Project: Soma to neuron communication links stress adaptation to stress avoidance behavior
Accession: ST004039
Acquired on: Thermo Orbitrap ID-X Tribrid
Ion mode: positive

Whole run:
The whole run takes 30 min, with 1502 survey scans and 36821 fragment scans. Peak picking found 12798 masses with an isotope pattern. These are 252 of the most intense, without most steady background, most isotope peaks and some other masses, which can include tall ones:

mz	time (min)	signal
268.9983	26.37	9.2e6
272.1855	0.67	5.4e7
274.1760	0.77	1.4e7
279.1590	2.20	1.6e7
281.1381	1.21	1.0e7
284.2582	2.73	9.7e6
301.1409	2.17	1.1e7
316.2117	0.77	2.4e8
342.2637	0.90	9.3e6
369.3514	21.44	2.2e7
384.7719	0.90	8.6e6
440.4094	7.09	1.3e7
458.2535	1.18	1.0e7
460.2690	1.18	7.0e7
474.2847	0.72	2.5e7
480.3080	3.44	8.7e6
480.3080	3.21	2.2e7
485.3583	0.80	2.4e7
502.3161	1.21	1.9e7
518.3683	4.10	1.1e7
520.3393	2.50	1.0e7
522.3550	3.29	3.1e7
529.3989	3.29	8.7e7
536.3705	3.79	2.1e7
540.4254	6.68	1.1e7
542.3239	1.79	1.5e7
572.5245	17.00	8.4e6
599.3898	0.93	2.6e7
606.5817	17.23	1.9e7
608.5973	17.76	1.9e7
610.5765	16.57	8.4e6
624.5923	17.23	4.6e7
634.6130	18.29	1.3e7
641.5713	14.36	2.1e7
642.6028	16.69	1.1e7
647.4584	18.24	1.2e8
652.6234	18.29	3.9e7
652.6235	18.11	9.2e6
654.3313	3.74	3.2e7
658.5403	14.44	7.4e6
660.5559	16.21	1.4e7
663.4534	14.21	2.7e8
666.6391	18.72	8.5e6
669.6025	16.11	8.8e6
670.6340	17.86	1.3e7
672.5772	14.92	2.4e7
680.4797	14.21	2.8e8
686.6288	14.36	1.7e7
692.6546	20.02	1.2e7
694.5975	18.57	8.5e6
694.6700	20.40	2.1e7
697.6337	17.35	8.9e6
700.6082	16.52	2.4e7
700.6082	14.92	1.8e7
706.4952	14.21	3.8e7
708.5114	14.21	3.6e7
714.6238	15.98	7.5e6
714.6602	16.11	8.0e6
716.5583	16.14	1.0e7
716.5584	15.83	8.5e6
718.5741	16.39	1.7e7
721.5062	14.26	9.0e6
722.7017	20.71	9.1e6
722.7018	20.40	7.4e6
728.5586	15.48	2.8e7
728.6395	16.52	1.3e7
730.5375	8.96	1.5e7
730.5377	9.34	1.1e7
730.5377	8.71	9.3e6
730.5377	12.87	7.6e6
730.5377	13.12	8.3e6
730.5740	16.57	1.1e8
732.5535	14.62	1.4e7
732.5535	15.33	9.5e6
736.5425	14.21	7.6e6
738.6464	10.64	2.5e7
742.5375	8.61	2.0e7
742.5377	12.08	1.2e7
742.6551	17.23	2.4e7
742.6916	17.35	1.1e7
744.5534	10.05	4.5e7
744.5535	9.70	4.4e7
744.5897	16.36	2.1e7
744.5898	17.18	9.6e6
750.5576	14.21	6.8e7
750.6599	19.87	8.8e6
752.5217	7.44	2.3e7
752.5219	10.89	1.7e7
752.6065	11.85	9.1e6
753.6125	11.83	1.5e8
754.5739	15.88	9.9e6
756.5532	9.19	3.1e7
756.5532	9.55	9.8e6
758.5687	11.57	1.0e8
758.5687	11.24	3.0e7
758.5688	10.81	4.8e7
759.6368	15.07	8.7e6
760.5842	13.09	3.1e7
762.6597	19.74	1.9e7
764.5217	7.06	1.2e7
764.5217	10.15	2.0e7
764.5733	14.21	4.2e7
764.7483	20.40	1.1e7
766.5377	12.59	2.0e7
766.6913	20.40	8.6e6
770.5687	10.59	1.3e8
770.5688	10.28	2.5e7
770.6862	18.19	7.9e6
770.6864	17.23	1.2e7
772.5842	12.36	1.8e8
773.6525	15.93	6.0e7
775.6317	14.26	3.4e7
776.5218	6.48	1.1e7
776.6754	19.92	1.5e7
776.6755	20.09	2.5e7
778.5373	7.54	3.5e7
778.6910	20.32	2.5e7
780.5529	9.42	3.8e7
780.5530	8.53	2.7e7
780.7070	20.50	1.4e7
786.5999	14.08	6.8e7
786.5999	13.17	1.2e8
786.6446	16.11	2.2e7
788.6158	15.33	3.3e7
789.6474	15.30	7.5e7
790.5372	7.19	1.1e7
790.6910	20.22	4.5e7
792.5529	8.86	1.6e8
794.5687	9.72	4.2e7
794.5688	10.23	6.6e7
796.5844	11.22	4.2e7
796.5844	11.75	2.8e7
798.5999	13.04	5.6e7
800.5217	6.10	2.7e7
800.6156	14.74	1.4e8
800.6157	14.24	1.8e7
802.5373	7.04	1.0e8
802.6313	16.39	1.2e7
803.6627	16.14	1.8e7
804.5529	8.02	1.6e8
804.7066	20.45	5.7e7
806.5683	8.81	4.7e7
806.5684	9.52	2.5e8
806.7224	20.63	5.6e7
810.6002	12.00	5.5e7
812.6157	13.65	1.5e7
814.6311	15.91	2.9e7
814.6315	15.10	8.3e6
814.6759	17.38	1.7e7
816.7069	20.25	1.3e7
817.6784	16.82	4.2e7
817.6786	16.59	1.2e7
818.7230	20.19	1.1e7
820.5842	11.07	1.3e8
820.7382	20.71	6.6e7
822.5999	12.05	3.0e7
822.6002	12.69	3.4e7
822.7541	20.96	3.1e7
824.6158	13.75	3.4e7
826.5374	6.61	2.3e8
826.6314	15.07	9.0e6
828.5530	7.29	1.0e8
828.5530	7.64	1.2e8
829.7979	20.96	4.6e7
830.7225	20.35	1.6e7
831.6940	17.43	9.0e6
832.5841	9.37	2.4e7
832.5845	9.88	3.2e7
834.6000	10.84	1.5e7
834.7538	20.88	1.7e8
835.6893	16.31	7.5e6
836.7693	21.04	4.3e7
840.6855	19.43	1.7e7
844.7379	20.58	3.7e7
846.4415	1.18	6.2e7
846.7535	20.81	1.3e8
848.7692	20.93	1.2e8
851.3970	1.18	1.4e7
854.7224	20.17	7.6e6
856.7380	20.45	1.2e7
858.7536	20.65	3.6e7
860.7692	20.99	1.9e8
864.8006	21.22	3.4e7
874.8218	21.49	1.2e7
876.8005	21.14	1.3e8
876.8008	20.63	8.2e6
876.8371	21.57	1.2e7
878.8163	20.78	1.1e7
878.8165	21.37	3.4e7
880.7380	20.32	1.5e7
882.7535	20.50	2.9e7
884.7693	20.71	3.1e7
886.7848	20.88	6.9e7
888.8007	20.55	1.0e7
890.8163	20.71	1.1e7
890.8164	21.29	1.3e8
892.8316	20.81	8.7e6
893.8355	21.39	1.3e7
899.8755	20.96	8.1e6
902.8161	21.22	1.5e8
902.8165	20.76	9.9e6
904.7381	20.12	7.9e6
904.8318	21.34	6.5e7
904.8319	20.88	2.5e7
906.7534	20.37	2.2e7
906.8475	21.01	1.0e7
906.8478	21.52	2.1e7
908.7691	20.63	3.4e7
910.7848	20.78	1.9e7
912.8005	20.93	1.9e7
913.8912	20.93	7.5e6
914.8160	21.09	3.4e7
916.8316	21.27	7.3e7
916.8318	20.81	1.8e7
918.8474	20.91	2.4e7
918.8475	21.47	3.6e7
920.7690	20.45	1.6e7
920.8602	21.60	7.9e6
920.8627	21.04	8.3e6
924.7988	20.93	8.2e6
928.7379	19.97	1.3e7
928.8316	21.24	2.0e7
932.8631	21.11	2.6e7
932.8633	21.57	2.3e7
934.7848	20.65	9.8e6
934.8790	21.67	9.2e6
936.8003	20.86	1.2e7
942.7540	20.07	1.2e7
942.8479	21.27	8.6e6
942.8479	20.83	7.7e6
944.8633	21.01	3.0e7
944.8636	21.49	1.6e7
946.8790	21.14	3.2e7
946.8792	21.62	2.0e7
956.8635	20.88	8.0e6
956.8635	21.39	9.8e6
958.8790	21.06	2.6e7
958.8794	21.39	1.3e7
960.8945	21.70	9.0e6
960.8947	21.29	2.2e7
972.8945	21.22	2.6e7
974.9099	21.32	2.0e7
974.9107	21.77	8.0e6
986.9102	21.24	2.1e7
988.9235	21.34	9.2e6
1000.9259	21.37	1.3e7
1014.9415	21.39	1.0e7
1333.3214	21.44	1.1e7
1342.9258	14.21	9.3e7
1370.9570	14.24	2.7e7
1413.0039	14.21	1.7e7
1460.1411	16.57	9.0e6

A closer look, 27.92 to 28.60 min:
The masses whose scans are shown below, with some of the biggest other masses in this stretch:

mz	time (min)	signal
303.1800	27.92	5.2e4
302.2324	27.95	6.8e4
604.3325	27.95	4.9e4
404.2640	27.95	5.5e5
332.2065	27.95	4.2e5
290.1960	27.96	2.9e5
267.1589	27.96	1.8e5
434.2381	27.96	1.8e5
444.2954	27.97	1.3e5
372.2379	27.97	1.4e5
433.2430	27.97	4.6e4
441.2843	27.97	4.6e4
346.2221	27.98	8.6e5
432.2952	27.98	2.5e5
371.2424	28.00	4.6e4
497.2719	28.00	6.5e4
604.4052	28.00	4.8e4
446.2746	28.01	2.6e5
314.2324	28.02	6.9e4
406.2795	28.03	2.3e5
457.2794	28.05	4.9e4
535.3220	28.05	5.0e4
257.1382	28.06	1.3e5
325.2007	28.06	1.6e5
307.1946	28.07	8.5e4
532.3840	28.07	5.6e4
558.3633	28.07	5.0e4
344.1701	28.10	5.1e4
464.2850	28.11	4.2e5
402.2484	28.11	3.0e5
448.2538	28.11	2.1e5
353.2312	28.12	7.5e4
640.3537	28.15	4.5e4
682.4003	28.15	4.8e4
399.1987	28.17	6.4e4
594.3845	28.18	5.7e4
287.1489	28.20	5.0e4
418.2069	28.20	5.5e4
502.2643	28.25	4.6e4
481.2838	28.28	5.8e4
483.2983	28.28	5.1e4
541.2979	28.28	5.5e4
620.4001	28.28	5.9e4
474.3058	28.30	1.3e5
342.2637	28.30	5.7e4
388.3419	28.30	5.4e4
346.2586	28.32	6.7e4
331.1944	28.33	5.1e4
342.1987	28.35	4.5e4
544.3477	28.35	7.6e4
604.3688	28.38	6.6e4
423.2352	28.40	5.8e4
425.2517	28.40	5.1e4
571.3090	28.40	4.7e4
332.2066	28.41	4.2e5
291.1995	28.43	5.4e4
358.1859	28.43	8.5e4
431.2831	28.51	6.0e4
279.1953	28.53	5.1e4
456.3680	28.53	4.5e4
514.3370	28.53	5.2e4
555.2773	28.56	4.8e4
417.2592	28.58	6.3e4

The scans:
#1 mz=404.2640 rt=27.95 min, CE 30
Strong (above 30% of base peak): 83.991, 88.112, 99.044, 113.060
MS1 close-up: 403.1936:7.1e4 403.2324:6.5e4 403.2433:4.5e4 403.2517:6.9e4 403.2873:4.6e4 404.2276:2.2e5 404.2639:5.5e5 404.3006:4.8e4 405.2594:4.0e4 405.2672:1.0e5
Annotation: Ion formula probably C20H38NO7+. A better scan would help confirm this. Estimated probability 0.85.
Peak formulas, by exact mass:
  88.112 C5H14N+
  99.044 C5H7O2+
  113.060 C6H9O2+

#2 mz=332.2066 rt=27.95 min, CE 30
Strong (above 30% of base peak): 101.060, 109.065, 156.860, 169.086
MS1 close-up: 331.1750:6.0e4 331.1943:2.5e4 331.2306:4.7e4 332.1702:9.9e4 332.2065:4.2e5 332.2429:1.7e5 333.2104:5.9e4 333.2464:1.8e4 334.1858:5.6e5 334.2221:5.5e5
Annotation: Ion formula probably C16H30NO6+. Estimated probability 0.89.
Peak formulas, by exact mass:
  101.060 C5H9O2+
  109.065 C7H9O+
  169.086 C9H13O3+
Ranked candidates for C16H26O6 [M+NH4]+:
  C=CCCC1(O)C(C2COC(C)(C)O2)OC2OC(C)(C)OC21 9%
  C(COCC1CO1)OCCC1OCC2(CCC3OC3C2)CO1 3%
  none of these 88%

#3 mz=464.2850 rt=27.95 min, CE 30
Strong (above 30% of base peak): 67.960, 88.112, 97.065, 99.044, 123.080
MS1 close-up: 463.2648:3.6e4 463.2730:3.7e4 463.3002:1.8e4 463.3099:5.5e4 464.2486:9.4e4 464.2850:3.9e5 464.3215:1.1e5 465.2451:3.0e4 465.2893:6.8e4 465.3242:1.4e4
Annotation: Ion formula probably C22H42NO9+. A better scan would help confirm this. Estimated probability 0.74.
Peak formulas, by exact mass:
  97.065 C6H9O+
  99.044 C5H7O2+
  123.080 C8H11O+

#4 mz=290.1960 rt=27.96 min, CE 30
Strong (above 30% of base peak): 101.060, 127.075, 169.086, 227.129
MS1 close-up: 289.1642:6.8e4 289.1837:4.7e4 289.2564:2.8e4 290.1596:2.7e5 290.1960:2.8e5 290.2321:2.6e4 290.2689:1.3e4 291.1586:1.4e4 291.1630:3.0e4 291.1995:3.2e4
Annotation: Likely formula C14H24O5 ([M+NH4]+, ion C14H28NO5+). The spectrum may be mixed.

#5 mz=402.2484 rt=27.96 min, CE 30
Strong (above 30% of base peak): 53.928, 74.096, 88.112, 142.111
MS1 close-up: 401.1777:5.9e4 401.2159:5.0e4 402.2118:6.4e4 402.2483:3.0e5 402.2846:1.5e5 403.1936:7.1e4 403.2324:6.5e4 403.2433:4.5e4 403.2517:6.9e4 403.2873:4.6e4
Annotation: Ion formula probably C20H36NO7+. This ion alone may not settle the call. Estimated probability 0.81.
Peak formulas, by exact mass:
  74.096 C4H12N+
  88.112 C5H14N+

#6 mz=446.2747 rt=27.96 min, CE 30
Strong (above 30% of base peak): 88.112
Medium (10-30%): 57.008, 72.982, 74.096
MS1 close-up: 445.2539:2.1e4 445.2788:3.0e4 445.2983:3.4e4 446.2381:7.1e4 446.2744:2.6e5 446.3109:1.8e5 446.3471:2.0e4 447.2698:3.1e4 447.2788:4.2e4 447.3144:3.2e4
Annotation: Ion formula probably C22H40NO8+. This ion alone may not settle the call. Estimated probability 0.69. The spectrum may be mixed.
Peak formulas, by exact mass:
  74.096 C4H12N+
  88.112 C5H14N+

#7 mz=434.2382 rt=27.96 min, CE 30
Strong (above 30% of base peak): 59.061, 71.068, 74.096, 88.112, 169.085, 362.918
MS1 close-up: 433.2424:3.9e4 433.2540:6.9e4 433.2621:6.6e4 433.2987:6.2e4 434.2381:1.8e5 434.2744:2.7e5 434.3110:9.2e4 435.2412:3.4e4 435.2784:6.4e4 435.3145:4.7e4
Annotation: Ion formula probably C20H36NO9+. A better scan would help confirm this. Estimated probability 0.80. The spectrum may be mixed.
Peak formulas, by exact mass:
  74.096 C4H12N+
  88.112 C5H14N+
  169.085 C9H13O3+

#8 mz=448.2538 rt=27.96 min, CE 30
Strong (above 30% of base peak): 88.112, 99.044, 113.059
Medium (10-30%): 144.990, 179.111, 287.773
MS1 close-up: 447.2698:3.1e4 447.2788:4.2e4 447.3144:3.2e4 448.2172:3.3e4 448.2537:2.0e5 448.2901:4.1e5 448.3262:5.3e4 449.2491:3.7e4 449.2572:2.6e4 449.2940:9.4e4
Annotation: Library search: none. No formula scored well. Low-mass fragments fit 113.059 C6H9O2+, 99.044 C5H7O2+, 88.112 C5H14N+. The spectrum may be mixed.

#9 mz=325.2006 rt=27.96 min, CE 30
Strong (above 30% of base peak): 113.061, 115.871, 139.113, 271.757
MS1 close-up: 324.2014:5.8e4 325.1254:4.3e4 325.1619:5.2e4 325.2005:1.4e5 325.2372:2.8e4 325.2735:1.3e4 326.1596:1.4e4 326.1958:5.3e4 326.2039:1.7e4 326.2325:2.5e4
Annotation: Composition C18H29O5+; not identified further. A better scan would help confirm this. Some main peaks are unassigned, so the spectrum may be mixed. The spectrum may be mixed.

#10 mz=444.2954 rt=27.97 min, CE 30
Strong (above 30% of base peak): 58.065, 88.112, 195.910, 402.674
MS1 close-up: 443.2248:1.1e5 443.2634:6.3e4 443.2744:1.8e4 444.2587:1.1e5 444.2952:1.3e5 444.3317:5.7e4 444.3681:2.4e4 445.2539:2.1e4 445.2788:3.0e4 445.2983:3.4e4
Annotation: Ion formula probably C23H42NO7+. A better scan would help confirm this. Estimated probability 0.83. The spectrum may be mixed.
Peak formulas, by exact mass:
  58.065 C3H8N+
  88.112 C5H14N+

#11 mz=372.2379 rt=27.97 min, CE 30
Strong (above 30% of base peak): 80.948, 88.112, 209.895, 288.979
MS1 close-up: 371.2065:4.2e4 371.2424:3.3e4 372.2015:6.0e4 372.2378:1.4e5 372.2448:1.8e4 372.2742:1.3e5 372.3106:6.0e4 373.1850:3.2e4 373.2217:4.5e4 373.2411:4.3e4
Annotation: Ion formula probably C19H34NO6+. A better scan would help confirm this. Estimated probability 0.88. The spectrum may be mixed.
Peak formulas, by exact mass:
  88.112 C5H14N+

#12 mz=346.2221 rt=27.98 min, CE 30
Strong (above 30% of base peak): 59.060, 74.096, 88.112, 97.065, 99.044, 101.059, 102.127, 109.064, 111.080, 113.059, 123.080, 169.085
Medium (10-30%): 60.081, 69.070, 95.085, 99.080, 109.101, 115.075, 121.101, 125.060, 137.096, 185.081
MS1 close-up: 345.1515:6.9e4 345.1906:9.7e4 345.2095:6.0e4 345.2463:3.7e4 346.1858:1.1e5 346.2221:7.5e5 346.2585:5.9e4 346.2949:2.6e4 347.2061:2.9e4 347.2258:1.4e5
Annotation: Ion formula probably C17H32NO6+. A better scan would help confirm this. Estimated probability 0.88.
Peak formulas, by exact mass:
  60.081 C3H10N+
  69.070 C5H9+
  74.096 C4H12N+
  88.112 C5H14N+
  95.085 C7H11+
  97.065 C6H9O+
  99.044 C5H7O2+
  99.080 C6H11O+
  101.059 C5H9O2+
  102.127 C6H16N+
  109.064 C7H9O+
  109.101 C8H13+
  111.080 C7H11O+
  113.059 C6H9O2+
  115.075 C6H11O2+
  121.101 C9H13+
  123.080 C8H11O+
  125.060 C7H9O2+
  137.096 C9H13O+
  169.085 C9H13O3+
  185.081 C9H13O4+
Ranked candidates for C17H28O6 [M+NH4]+:
  CCCCCCCCCCC(C(=O)O)C1(C(=O)O)CCC(=O)O1 21%
  none of these 79%

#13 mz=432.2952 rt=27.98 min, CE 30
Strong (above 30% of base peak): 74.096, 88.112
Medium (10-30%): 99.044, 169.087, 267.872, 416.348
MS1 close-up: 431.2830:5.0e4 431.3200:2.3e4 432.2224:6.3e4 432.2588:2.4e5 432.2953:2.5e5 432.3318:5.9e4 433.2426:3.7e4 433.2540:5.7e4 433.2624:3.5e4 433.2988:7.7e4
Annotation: Ion formula probably C22H42NO7+. Estimated probability 0.62. The spectrum may be mixed.
Peak formulas, by exact mass:
  74.096 C4H12N+
  88.112 C5H14N+
  99.044 C5H7O2+
  169.087 C9H13O3+

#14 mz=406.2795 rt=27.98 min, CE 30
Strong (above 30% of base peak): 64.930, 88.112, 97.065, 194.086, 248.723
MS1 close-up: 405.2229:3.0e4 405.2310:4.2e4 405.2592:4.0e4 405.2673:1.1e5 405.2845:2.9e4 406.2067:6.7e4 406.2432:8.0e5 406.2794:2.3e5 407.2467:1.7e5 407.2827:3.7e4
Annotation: Ion formula probably C20H40NO7+. A better scan would help confirm this. Estimated probability 0.81. The spectrum may be mixed.
Peak formulas, by exact mass:
  88.112 C5H14N+
  97.065 C6H9O+

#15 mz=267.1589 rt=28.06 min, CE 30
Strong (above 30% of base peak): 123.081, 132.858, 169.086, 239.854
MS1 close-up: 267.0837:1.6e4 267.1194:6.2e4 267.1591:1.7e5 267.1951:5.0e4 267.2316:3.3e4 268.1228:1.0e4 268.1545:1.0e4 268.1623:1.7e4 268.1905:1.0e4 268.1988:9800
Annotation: Composition C15H23O4+; not identified further. Estimated probability 0.98.
Peak formulas, by exact mass:
  123.081 C8H11O+
  169.086 C9H13O3+

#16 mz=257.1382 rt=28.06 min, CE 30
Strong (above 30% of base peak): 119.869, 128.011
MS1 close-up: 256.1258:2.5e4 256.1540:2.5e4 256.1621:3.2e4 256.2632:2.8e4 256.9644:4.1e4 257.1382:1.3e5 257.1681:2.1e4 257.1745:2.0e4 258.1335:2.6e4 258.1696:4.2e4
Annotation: Composition C13H21O5+; not identified further. This ion alone may not settle the call. Estimated probability 0.95.
Peak formulas, by exact mass:
  128.011 C5H4O4+•

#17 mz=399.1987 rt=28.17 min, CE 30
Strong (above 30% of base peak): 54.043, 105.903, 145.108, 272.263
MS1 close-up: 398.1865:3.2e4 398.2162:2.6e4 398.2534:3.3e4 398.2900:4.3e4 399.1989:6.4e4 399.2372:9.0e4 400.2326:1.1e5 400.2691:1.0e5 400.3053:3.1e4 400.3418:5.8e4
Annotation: Ion formula probably C18H32NaO8+. This ion alone may not settle the call. Some main peaks are unassigned, so the spectrum may be mixed. The spectrum may be mixed.

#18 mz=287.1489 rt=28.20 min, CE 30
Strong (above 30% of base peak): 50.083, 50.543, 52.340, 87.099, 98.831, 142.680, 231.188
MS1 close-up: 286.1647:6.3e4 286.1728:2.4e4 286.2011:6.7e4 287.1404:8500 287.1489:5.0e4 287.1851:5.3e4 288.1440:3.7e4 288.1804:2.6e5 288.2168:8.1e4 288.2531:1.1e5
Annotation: Ion formula probably C14H23O6+. This ion alone may not settle the call. Some main peaks are unassigned, so the spectrum may be mixed. The spectrum may be mixed.

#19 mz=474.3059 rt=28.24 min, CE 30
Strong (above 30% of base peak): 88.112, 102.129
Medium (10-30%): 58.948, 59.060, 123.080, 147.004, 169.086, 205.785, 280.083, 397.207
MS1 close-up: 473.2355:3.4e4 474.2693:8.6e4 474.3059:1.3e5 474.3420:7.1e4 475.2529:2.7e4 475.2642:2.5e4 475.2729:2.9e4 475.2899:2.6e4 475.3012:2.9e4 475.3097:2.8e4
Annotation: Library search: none. No formula scored well. Low-mass fragments fit 88.112 C5H14N+, 59.060 C2H7N2+. The spectrum may be mixed.

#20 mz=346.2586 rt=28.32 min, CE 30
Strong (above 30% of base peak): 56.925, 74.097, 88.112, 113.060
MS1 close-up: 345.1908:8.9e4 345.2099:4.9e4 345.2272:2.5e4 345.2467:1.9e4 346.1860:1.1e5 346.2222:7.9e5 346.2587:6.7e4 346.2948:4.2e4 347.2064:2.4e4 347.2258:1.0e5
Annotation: Composition C18H36NO5+; not identified further. Estimated probability 0.91.
Peak formulas, by exact mass:
  113.060 C6H9O2+

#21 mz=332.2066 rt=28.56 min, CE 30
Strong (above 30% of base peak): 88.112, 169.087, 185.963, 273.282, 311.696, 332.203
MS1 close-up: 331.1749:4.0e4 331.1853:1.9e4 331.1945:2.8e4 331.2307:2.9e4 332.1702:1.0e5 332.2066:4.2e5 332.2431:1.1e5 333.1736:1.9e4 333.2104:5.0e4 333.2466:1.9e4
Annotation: Ion formula probably C16H30NO6+. A better scan would help confirm this. Estimated probability 0.88.
Peak formulas, by exact mass:
  88.112 C5H14N+
  169.087 C12H11N+•
  332.203 C16H30NO6+ (precursor)

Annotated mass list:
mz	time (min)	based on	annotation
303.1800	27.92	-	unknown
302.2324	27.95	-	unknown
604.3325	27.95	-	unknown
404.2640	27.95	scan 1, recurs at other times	tentatively C20H38NO7+ (perhaps background, or a peak's tail)
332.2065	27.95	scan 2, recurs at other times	tentatively C16H30NO6+ (perhaps background, or a peak's tail)
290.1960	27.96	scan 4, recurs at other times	probably C14H24O5 [M+NH4]+ (the spectrum may be mixed) (perhaps background, or a peak's tail)
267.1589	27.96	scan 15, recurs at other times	C15H23O4+ (perhaps background, or a peak's tail)
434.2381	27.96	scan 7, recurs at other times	tentatively C20H36NO9+ (the spectrum may be mixed) (perhaps background, or a peak's tail)
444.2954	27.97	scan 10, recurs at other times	tentatively C23H42NO7+ (the spectrum may be mixed) (perhaps background, or a peak's tail)
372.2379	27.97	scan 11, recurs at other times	tentatively C19H34NO6+ (the spectrum may be mixed) (perhaps background, or a peak's tail)
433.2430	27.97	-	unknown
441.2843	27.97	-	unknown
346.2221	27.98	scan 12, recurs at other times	tentatively C17H32NO6+ (perhaps background, or a peak's tail)
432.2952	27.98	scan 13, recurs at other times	tentatively C22H42NO7+ (the spectrum may be mixed) (perhaps background, or a peak's tail)
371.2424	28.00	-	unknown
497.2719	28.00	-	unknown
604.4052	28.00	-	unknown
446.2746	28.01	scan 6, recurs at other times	tentatively C22H40NO8+ (the spectrum may be mixed) (perhaps background, or a peak's tail)
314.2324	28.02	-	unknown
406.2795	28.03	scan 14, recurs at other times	tentatively C20H40NO7+ (the spectrum may be mixed) (perhaps background, or a peak's tail)
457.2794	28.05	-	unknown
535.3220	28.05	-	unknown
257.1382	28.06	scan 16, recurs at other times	probably C13H21O5+ (perhaps background, or a peak's tail)
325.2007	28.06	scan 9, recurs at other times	probably C18H29O5+ (the spectrum may be mixed) (perhaps background, or a peak's tail)
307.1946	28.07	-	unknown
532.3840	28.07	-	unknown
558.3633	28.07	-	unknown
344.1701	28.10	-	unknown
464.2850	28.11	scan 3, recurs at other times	tentatively C22H42NO9+ (perhaps background, or a peak's tail)
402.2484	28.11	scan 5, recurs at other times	tentatively C20H36NO7+ (perhaps background, or a peak's tail)
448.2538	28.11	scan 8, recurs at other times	unknown (perhaps background, or a peak's tail)
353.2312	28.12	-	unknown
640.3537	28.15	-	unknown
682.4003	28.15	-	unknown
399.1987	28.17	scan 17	tentatively C18H32NaO8+ (the spectrum may be mixed)
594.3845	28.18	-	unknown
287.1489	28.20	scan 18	tentatively C14H23O6+ (the spectrum may be mixed)
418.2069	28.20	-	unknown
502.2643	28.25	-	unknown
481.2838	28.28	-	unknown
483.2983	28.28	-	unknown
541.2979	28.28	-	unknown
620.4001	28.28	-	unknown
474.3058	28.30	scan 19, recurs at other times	unknown (perhaps background, or a peak's tail)
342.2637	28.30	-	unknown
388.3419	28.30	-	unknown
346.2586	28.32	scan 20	C18H36NO5+
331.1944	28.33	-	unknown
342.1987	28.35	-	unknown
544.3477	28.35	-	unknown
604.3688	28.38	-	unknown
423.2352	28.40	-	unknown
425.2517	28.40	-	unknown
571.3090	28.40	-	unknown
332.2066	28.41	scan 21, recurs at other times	tentatively C16H30NO6+ (perhaps background, or a peak's tail)
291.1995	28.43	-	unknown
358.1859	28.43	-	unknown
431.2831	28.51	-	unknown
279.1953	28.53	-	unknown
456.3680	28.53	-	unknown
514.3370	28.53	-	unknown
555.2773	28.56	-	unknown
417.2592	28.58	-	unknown